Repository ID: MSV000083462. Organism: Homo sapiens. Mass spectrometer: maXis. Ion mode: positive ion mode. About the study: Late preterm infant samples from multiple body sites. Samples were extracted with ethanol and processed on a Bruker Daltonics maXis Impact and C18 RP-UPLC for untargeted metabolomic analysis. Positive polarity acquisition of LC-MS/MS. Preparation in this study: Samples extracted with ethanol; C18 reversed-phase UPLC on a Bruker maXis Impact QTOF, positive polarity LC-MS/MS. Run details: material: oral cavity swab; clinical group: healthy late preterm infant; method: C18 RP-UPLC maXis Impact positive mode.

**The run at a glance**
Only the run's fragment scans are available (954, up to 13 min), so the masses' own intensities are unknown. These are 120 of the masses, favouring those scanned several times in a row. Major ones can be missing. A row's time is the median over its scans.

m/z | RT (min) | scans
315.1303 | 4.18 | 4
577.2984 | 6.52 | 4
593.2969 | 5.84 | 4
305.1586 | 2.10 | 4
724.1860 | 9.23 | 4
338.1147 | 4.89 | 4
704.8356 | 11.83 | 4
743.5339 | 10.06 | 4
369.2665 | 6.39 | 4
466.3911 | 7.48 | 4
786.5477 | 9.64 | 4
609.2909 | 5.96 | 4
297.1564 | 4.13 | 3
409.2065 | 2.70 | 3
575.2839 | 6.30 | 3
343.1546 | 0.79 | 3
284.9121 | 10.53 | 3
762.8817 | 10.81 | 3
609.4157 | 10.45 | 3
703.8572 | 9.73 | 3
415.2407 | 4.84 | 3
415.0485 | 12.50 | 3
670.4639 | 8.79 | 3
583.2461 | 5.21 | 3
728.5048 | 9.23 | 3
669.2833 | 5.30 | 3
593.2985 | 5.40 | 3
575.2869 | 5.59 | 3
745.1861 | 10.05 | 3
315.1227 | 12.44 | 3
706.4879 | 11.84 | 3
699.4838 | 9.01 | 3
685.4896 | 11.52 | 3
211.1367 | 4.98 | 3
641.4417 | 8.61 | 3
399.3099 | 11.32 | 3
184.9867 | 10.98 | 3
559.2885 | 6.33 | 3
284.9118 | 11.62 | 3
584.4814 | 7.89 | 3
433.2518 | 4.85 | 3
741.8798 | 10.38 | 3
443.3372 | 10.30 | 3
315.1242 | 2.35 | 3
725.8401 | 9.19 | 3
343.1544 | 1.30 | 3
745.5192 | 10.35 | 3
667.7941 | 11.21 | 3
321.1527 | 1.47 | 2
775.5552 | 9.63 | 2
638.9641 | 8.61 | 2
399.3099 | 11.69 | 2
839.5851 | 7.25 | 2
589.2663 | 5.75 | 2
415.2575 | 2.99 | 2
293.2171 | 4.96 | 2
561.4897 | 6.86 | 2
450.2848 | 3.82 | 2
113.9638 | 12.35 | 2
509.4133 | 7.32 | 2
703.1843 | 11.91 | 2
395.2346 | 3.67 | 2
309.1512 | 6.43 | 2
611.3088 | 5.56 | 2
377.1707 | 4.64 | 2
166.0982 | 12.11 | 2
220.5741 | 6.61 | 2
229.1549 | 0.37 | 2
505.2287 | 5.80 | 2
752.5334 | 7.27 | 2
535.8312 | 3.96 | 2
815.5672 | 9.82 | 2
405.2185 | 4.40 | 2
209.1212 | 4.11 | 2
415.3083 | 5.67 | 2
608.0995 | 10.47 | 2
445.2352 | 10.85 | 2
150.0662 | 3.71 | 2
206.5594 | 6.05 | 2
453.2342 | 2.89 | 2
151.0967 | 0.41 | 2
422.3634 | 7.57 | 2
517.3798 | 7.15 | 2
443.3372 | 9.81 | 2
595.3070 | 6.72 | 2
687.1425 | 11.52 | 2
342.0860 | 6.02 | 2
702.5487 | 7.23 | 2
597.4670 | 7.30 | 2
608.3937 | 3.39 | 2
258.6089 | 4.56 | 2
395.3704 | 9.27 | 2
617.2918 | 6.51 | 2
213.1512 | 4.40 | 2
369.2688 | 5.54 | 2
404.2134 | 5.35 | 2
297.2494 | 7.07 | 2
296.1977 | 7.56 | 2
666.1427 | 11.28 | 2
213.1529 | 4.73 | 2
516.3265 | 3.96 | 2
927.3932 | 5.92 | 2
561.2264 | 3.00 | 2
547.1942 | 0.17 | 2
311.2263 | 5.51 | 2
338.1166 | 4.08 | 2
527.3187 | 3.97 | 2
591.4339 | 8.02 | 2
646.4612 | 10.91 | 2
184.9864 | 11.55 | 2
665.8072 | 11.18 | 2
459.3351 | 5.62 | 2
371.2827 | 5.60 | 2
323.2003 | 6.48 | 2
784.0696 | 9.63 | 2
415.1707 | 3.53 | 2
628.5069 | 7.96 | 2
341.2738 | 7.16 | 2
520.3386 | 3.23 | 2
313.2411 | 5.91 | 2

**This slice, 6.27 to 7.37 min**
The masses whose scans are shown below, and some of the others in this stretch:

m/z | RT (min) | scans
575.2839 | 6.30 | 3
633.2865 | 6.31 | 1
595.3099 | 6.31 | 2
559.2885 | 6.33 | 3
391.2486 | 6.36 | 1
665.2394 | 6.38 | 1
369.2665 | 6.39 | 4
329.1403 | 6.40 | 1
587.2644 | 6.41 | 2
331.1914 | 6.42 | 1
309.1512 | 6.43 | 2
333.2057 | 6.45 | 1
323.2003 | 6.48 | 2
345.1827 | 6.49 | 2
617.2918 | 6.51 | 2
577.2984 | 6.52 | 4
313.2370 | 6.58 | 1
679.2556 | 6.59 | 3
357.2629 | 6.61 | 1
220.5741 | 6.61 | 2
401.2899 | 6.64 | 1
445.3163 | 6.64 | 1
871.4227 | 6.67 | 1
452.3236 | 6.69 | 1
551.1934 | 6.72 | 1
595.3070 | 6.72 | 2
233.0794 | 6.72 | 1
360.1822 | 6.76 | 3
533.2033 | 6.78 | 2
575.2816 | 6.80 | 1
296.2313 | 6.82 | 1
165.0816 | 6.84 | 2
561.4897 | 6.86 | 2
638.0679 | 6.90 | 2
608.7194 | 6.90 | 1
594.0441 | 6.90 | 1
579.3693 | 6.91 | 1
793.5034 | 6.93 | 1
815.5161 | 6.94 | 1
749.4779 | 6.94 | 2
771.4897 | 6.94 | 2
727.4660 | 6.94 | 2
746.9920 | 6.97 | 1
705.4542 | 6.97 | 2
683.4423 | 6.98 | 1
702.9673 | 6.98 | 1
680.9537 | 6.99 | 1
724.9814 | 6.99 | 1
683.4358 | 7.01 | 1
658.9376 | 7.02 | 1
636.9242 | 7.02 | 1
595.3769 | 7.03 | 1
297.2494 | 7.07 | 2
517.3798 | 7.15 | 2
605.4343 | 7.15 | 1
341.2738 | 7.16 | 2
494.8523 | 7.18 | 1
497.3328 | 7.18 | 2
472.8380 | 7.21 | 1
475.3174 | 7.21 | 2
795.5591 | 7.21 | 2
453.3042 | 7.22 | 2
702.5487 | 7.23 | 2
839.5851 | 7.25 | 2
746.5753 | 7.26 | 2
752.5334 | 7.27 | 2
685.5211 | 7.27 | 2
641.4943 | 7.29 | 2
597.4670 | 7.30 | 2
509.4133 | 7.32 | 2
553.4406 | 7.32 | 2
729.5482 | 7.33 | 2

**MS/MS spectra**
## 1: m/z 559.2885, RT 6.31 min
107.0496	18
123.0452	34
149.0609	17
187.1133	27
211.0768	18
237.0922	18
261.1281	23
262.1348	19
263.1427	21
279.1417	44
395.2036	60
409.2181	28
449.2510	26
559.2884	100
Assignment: Ranked ion formulas (unconfirmed): C24H48O12P+ 0.27; C31H43O9+ 0.21.

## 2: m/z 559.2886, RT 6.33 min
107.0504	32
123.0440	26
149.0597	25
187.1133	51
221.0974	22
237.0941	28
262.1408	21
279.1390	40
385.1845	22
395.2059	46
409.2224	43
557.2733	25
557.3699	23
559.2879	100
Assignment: Ranked ion formulas (unconfirmed): C31H43O9+ 0.18.

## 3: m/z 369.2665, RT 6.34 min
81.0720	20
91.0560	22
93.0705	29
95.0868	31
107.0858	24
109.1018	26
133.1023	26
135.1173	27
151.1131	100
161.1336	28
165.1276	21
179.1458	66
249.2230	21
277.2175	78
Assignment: Ion C21H37O5+, likely [M+H]+ of C21H36O5; structure open. This scan alone may not settle the call. (p = 0.73)

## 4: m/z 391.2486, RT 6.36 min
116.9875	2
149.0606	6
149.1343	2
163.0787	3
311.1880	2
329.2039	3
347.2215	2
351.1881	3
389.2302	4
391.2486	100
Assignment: Comes out with scan 3, and the two masses fit one molecule, C21H36O5, as [M+H]+ there and [M+Na]+ here. From this scan alone: Tentative composition C23H35O5+. This scan alone may not settle the call.

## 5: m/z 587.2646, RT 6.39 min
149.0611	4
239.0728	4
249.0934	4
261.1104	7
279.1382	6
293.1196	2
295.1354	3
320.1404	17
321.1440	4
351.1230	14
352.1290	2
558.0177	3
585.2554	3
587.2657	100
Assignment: Ranked ion formulas (unconfirmed): C35H39O8+ 0.22.

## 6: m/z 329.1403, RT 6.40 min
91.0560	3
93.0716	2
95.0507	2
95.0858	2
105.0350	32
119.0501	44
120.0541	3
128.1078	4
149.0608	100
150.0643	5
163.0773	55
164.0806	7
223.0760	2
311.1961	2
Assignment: Assigned ions: 163.0773 C10H11O2+, 149.0608 C9H9O2+, 119.0501 C8H7O+, 105.0350 C7H5O+. [M+H]+ of C19H20O5; best candidate, uncertain: 2-(2-benzoyloxyethoxy)ethyl 4-methylbenzoate, Cc1ccc(C(=O)OCCOCCOC(=O)c2ccccc2)cc1. (p = 0.61). Class: Benzene and substituted derivatives.
Candidates for C19H20O5 [M+H]+, with the chance of each: 2-(2-benzoyloxyethoxy)ethyl 4-methylbenzoate, Cc1ccc(C(=O)OCCOCCOC(=O)c2ccccc2)cc1 0.61; not listed 0.39

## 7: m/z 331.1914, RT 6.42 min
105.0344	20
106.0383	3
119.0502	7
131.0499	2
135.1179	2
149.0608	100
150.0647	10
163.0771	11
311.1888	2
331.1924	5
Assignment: Assigned ions: 163.0771 C10H11O2+, 149.0608 C9H9O2+, 119.0502 C8H7O+, 105.0344 C7H5O+. [M+Na]+ of C18H28O4; best candidate, uncertain: 2-(2-heptoxyethoxy)ethyl benzoate, CCCCCCCOCCOCCOC(=O)c1ccccc1. (p = 0.58).
Candidates for C18H28O4 [M+Na]+, with the chance of each: 2-(2-heptoxyethoxy)ethyl benzoate, CCCCCCCOCCOCCOC(=O)c1ccccc1 0.58; not listed 0.42

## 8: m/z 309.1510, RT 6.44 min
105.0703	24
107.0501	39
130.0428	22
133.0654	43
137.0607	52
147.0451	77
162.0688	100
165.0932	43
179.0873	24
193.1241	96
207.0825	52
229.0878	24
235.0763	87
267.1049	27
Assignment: Assigned ions: 235.0763 C16H11O2+, 193.1241 C12H17O2+. Tentative composition C20H21O3+. (p = 0.81)

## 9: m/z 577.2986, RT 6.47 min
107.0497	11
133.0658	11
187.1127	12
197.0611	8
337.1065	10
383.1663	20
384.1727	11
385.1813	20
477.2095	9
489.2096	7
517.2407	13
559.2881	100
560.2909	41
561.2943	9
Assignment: Ranked ion formulas (unconfirmed): C38H41O5+ 0.58. If C38H41O5+: fragments: 559.2881 C38H39O4+, 385.1813 C26H25O3+, 383.1663 C26H23O3+. Precursor loses H2O to 559.2881.

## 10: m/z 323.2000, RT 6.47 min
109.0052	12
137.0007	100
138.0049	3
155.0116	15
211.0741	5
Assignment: Fragment formulas: 211.0741 C7H16O5P+, 137.0007 C3H6O4P+, 109.0052 C2H6O3P+. Ion C15H32O5P+, likely [M+H]+ of C15H31O5P; structure open. (p = 0.79). Class: Organic phosphonic acids and derivatives.
Candidates for C15H31O5P [M+H]+, with the chance of each: butyl 3-dibutoxyphosphorylpropanoate, CCCCOC(=O)CCP(=O)(OCCCC)OCCCC 0.49; not listed 0.51

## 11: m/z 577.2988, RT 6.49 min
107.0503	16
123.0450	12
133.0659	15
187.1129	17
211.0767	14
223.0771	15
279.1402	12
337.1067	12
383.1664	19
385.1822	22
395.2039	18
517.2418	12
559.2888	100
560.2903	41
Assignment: Ranked ion formulas (unconfirmed): C38H41O5+ 0.53. If C38H41O5+: assigned ions: 559.2888 C38H39O4+, 385.1822 C26H25O3+, 383.1664 C26H23O3+. Precursor loses H2O to 559.2888.

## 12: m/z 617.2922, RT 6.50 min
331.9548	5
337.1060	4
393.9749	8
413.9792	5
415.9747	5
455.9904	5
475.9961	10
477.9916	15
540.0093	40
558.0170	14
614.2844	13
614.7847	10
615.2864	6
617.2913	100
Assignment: Tentative composition C38H42NaO6+. This ion alone may not settle the call.

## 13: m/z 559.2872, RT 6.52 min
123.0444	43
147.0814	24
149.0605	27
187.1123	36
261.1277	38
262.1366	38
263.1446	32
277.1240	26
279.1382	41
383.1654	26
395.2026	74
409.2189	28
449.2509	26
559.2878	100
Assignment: Ranked ion formulas (unconfirmed): C38H39O4+ 0.08.

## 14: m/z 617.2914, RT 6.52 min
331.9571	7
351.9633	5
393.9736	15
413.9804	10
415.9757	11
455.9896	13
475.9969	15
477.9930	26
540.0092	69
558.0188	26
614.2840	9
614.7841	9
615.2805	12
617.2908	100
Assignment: Tentative composition C38H42NaO6+. This ion alone may not settle the call. Some main peaks are unassigned, so the spectrum may be mixed.

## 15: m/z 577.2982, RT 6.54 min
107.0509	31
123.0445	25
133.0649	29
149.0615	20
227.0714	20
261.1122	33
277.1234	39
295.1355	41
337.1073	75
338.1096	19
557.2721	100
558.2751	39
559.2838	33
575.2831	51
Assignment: Ranked ion formulas (unconfirmed): C38H41O5+ 0.48. Precursor loses H2O to 559.2838.

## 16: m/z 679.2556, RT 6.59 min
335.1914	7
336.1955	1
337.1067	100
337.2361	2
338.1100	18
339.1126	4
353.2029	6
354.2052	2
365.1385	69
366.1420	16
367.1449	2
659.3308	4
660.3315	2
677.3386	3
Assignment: Tentative composition C38H40NaO10+. This ion alone may not settle the call. (p = 0.59)

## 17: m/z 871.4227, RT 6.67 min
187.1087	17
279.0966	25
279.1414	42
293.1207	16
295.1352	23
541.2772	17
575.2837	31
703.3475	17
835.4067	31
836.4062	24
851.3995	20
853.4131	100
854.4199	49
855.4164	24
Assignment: Precursor loses H2O to 853.4131, 2 H2O to 835.4067.

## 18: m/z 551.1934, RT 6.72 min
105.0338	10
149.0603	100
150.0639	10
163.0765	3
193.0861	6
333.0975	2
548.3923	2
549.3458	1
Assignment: Assigned ions: 149.0603 C9H9O2+, 105.0338 C7H5O+. The ion is C30H31O10+. (p = 0.99)

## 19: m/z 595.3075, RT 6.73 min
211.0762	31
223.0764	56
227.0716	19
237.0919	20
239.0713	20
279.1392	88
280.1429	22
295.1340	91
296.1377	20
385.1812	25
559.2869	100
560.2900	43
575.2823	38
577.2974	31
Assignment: Ranked ion formulas (unconfirmed): C26H47N2O13+ 0.15. Precursor loses H2O to 577.2974, 2 H2O to 559.2869.

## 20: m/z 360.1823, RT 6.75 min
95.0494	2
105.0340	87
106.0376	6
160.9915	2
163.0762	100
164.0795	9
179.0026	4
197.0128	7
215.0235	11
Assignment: Assigned ions: 163.0762 C10H11O2+, 105.0340 C7H5O+. [M+NH4]+ of C20H22O5; best candidate, uncertain: Di(propylene glycol) dibenzoate, CC(COCC(C)OC(=O)c1ccccc1)OC(=O)c1ccccc1. (p = 0.62). Class: Benzene and substituted derivatives.
Candidates for C20H22O5 [M+NH4]+, with the chance of each: Di(propylene glycol) dibenzoate, CC(COCC(C)OC(=O)c1ccccc1)OC(=O)c1ccccc1 0.62; 2-(2-benzoyloxypropoxy)propyl benzoate, CC(COC(=O)c1ccccc1)OCC(C)OC(=O)c1ccccc1 0.14; 2-(1-benzoyloxypropan-2-yloxy)propyl benzoate, CC(COC(=O)c1ccccc1)OC(C)COC(=O)c1ccccc1 0.06; 3-(3-benzoyloxypropoxy)propyl benzoate, O=C(OCCCOCCCOC(=O)c1ccccc1)c1ccccc1 0.04; not listed 0.14

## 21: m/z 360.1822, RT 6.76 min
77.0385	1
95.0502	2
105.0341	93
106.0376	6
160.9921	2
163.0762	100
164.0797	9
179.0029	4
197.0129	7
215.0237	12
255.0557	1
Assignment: Assigned product ions: 163.0762 C10H11O2+, 105.0341 C7H5O+. [M+NH4]+ of C20H22O5; best candidate, uncertain: Di(propylene glycol) dibenzoate, CC(COCC(C)OC(=O)c1ccccc1)OC(=O)c1ccccc1. (p = 0.62).
Candidates for C20H22O5 [M+NH4]+, with the chance of each: Di(propylene glycol) dibenzoate, CC(COCC(C)OC(=O)c1ccccc1)OC(=O)c1ccccc1 0.62; 2-(2-benzoyloxypropoxy)propyl benzoate, CC(COC(=O)c1ccccc1)OCC(C)OC(=O)c1ccccc1 0.14; 2-(1-benzoyloxypropan-2-yloxy)propyl benzoate, CC(COC(=O)c1ccccc1)OC(C)COC(=O)c1ccccc1 0.06; 3-(3-benzoyloxypropoxy)propyl benzoate, O=C(OCCCOCCCOC(=O)c1ccccc1)c1ccccc1 0.04; not listed 0.14

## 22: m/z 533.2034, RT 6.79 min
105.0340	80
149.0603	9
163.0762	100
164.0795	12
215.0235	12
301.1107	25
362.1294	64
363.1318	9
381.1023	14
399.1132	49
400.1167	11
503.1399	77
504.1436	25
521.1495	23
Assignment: Tentative composition C26H26FN8O4+. The call may need more than this one scan. (p = 0.54).
Candidates for C26H25FN8O4 [M+H]+, with the chance of each: C#CCN(Cc1cc2c(=O)[nH]c(C)nc2cc1C)c1ccc(C(=O)NC(CCc2nn[nH]n2)C(=O)O)c(F)c1 0.36; not listed 0.64

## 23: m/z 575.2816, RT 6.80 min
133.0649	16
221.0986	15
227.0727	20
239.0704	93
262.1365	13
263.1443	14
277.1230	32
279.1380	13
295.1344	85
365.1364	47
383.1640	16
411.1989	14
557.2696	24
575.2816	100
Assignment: Ranked ion formulas (unconfirmed): C38H39O5+ 0.36; C26H43N2O12+ 0.17. Precursor loses H2O to 557.2696.

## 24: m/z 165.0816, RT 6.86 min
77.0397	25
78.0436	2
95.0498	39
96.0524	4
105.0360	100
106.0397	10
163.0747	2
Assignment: Tentative composition C10H11O2+. The selected precursor is its M+2 isotope peak.

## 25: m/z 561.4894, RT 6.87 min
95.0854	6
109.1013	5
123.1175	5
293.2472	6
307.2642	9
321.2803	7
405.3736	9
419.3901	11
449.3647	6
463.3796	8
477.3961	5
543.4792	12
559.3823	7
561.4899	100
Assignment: The ion is C36H65O4+. (p = 1.00) Class: Fatty Acyls.

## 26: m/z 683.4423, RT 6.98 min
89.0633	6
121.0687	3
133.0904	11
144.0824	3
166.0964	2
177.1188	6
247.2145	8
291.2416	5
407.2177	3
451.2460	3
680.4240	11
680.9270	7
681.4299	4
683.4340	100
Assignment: Tentative composition C35H64NaO11+. This scan alone may not settle the call.

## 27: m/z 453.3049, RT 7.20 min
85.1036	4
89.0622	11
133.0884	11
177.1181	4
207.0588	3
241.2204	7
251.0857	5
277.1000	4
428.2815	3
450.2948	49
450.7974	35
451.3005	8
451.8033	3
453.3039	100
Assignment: Tentative composition C22H45O9+. The call may need more than this one scan. Some main peaks are unassigned, so the spectrum may be mixed.

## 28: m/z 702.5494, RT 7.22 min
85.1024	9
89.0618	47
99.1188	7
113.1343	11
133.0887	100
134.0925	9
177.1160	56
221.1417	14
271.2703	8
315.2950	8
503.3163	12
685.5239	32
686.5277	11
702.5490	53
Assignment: Precursor loses NH3 to 685.5239. Fragments with one fitting formula: 113.1343 C8H17+, 99.1188 C7H15+, 89.0618 C4H9O2+, 85.1024 C6H13+. Possible markers: 89.0618 (polyethylene glycol unit).

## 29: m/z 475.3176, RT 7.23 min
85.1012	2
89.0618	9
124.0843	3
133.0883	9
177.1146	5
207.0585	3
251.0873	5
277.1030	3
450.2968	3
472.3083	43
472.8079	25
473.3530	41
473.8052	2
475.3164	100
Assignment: Tentative composition C27H43N2O5+. The call may need more than this one scan.

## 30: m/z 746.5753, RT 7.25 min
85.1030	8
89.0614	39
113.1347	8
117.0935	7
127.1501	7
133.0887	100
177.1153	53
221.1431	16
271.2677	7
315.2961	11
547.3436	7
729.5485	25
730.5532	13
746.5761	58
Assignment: Precursor loses NH3 to 729.5485. Fragments with one fitting formula: 127.1501 C9H19+, 89.0614 C4H9O2+, 85.1030 C6H13+. Possible markers: 89.0614 (polyethylene glycol unit).

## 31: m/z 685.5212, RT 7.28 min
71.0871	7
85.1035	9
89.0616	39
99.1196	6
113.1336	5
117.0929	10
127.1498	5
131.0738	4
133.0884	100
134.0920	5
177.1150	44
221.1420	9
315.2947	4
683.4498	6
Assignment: Fragments with one fitting formula: 117.0929 C6H13O2+, 89.0616 C4H9O2+, 71.0871 C5H11+. Possible markers: 89.0616 (polyethylene glycol unit).

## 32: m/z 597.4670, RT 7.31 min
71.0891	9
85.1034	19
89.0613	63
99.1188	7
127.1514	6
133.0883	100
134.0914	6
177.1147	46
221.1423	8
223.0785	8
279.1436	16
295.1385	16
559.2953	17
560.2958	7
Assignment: Fragments with one fitting formula: 99.1188 C7H15+, 89.0613 C4H9O2+. Possible markers: 89.0613 (polyethylene glycol unit).

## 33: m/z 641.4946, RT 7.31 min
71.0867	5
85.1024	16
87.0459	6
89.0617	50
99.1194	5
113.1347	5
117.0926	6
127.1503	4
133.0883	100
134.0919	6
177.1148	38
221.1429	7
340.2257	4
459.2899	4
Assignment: Fragments with one fitting formula: 89.0617 C4H9O2+, 87.0459 C4H7O2+, 85.1024 C6H13+. Possible markers: 89.0617 (polyethylene glycol unit).

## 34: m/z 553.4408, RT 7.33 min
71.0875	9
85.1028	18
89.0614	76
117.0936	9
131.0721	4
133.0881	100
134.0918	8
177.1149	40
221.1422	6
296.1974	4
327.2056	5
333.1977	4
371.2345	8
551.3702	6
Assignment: Tentative composition C28H61N2O8+. This ion alone may not settle the call. (p = 0.88)

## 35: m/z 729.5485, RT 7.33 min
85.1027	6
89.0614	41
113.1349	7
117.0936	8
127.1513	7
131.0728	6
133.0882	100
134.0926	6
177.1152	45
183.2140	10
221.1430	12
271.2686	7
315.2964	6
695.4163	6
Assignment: Fragments with one fitting formula: 89.0614 C4H9O2+, 85.1027 C6H13+. Possible markers: 89.0614 (polyethylene glycol unit).

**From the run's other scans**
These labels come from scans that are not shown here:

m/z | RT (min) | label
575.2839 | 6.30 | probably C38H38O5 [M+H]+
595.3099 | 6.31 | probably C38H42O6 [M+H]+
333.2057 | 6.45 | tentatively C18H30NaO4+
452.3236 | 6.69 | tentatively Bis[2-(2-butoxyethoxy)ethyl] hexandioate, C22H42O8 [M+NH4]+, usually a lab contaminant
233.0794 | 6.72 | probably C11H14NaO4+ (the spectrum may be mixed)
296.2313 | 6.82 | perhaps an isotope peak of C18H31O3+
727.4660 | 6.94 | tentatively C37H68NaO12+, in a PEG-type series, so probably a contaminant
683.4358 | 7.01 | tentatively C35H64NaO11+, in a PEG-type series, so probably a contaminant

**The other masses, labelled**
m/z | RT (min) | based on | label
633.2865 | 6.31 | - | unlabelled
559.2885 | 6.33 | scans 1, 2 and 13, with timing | probably [M+H-2H2O]+ of the molecule that gives 595.3099 (C38H42O6)
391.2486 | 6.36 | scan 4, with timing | tentatively C23H35O5+, though it may just be [M+Na]+ of the molecule that gives 369.2665 (C21H36O5)
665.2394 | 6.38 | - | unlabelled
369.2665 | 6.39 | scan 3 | probably C21H36O5 [M+H]+
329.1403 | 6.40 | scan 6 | tentatively 2-(2-benzoyloxyethoxy)ethyl 4-methylbenzoate, C19H20O5 [M+H]+, usually a lab contaminant
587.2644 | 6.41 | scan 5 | unlabelled
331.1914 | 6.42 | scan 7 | tentatively 2-(2-heptoxyethoxy)ethyl benzoate, C18H28O4 [M+Na]+, usually a lab contaminant
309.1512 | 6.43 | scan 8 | tentatively C20H21O3+
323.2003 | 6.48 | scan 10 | probably C15H31O5P [M+H]+
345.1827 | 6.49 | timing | probably [M+Na]+ of the molecule that gives 323.2003 (C15H31O5P)
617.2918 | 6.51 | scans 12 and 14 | tentatively C38H42NaO6+
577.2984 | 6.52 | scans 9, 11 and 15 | unlabelled
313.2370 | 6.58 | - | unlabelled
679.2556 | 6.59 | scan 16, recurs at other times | tentatively C38H40NaO10+ (perhaps background, or a peak's tail)
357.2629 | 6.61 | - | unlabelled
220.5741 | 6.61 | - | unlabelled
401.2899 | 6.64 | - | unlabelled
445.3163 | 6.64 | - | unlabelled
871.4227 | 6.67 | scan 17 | unlabelled
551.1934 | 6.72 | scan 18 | C30H31O10+
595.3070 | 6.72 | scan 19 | unlabelled
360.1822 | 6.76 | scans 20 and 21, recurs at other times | tentatively Di(propylene glycol) dibenzoate, C20H22O5 [M+NH4]+, usually a lab contaminant (perhaps background, or a peak's tail)
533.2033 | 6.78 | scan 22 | tentatively C26H26FN8O4+
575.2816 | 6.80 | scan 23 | unlabelled
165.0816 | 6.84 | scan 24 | perhaps an isotope peak of C10H11O2+
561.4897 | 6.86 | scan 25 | C36H65O4+
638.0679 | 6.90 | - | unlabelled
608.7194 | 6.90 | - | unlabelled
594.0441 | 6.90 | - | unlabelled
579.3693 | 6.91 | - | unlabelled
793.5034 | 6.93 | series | likely a PEG-type polymer or detergent, one of a series with steps of C2H4O
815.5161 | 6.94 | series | likely a PEG-type polymer or detergent, one of a series with steps of C2H4O
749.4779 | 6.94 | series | likely a PEG-type polymer or detergent, one of a series with steps of C2H4O
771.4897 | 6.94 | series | likely a PEG-type polymer or detergent, one of a series with steps of C2H4O
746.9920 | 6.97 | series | likely a PEG-type polymer or detergent, one of a series with steps of C2H4O
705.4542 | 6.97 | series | likely a PEG-type polymer or detergent, one of a series with steps of C2H4O
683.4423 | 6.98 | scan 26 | tentatively C35H64NaO11+, in a PEG-type series, so probably a contaminant
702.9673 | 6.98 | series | likely a PEG-type polymer or detergent, one of a series with steps of C2H4O
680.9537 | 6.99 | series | likely a PEG-type polymer or detergent, one of a series with steps of C2H4O
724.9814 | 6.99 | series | likely a PEG-type polymer or detergent, one of a series with steps of C2H4O
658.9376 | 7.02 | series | likely a PEG-type polymer or detergent, one of a series with steps of C2H4O
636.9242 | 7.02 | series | likely a PEG-type polymer or detergent, one of a series with steps of C2H4O
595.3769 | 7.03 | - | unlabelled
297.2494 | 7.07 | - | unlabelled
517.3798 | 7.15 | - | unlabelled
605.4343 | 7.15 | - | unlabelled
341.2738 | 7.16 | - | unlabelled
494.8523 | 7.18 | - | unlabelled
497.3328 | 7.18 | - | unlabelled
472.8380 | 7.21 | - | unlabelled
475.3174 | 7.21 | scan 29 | tentatively C27H43N2O5+
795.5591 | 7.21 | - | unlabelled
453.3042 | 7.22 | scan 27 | tentatively C22H45O9+ (the spectrum may be mixed)
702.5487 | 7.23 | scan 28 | unlabelled
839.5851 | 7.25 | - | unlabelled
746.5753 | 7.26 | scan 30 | unlabelled
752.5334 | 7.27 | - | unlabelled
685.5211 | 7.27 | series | likely a PEG-type polymer or detergent, one of a series with steps of C2H4O
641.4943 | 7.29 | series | likely a PEG-type polymer or detergent, one of a series with steps of C2H4O
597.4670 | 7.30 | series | likely a PEG-type polymer or detergent, one of a series with steps of C2H4O
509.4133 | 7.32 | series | likely a PEG-type polymer or detergent, one of a series with steps of C2H4O
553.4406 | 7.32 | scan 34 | tentatively C28H61N2O8+
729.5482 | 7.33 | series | likely a PEG-type polymer or detergent, one of a series with steps of C2H4O

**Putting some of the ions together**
- At 6.31 min, 2 masses probably come from one molecule, C38H42O6: 595.3099 [M+H]+ and 559.2885 [M+H-2H2O]+.
- At 6.48 min, 2 masses probably come from one molecule, C15H31O5P: 323.2003 [M+H]+ and 345.1827 [M+Na]+.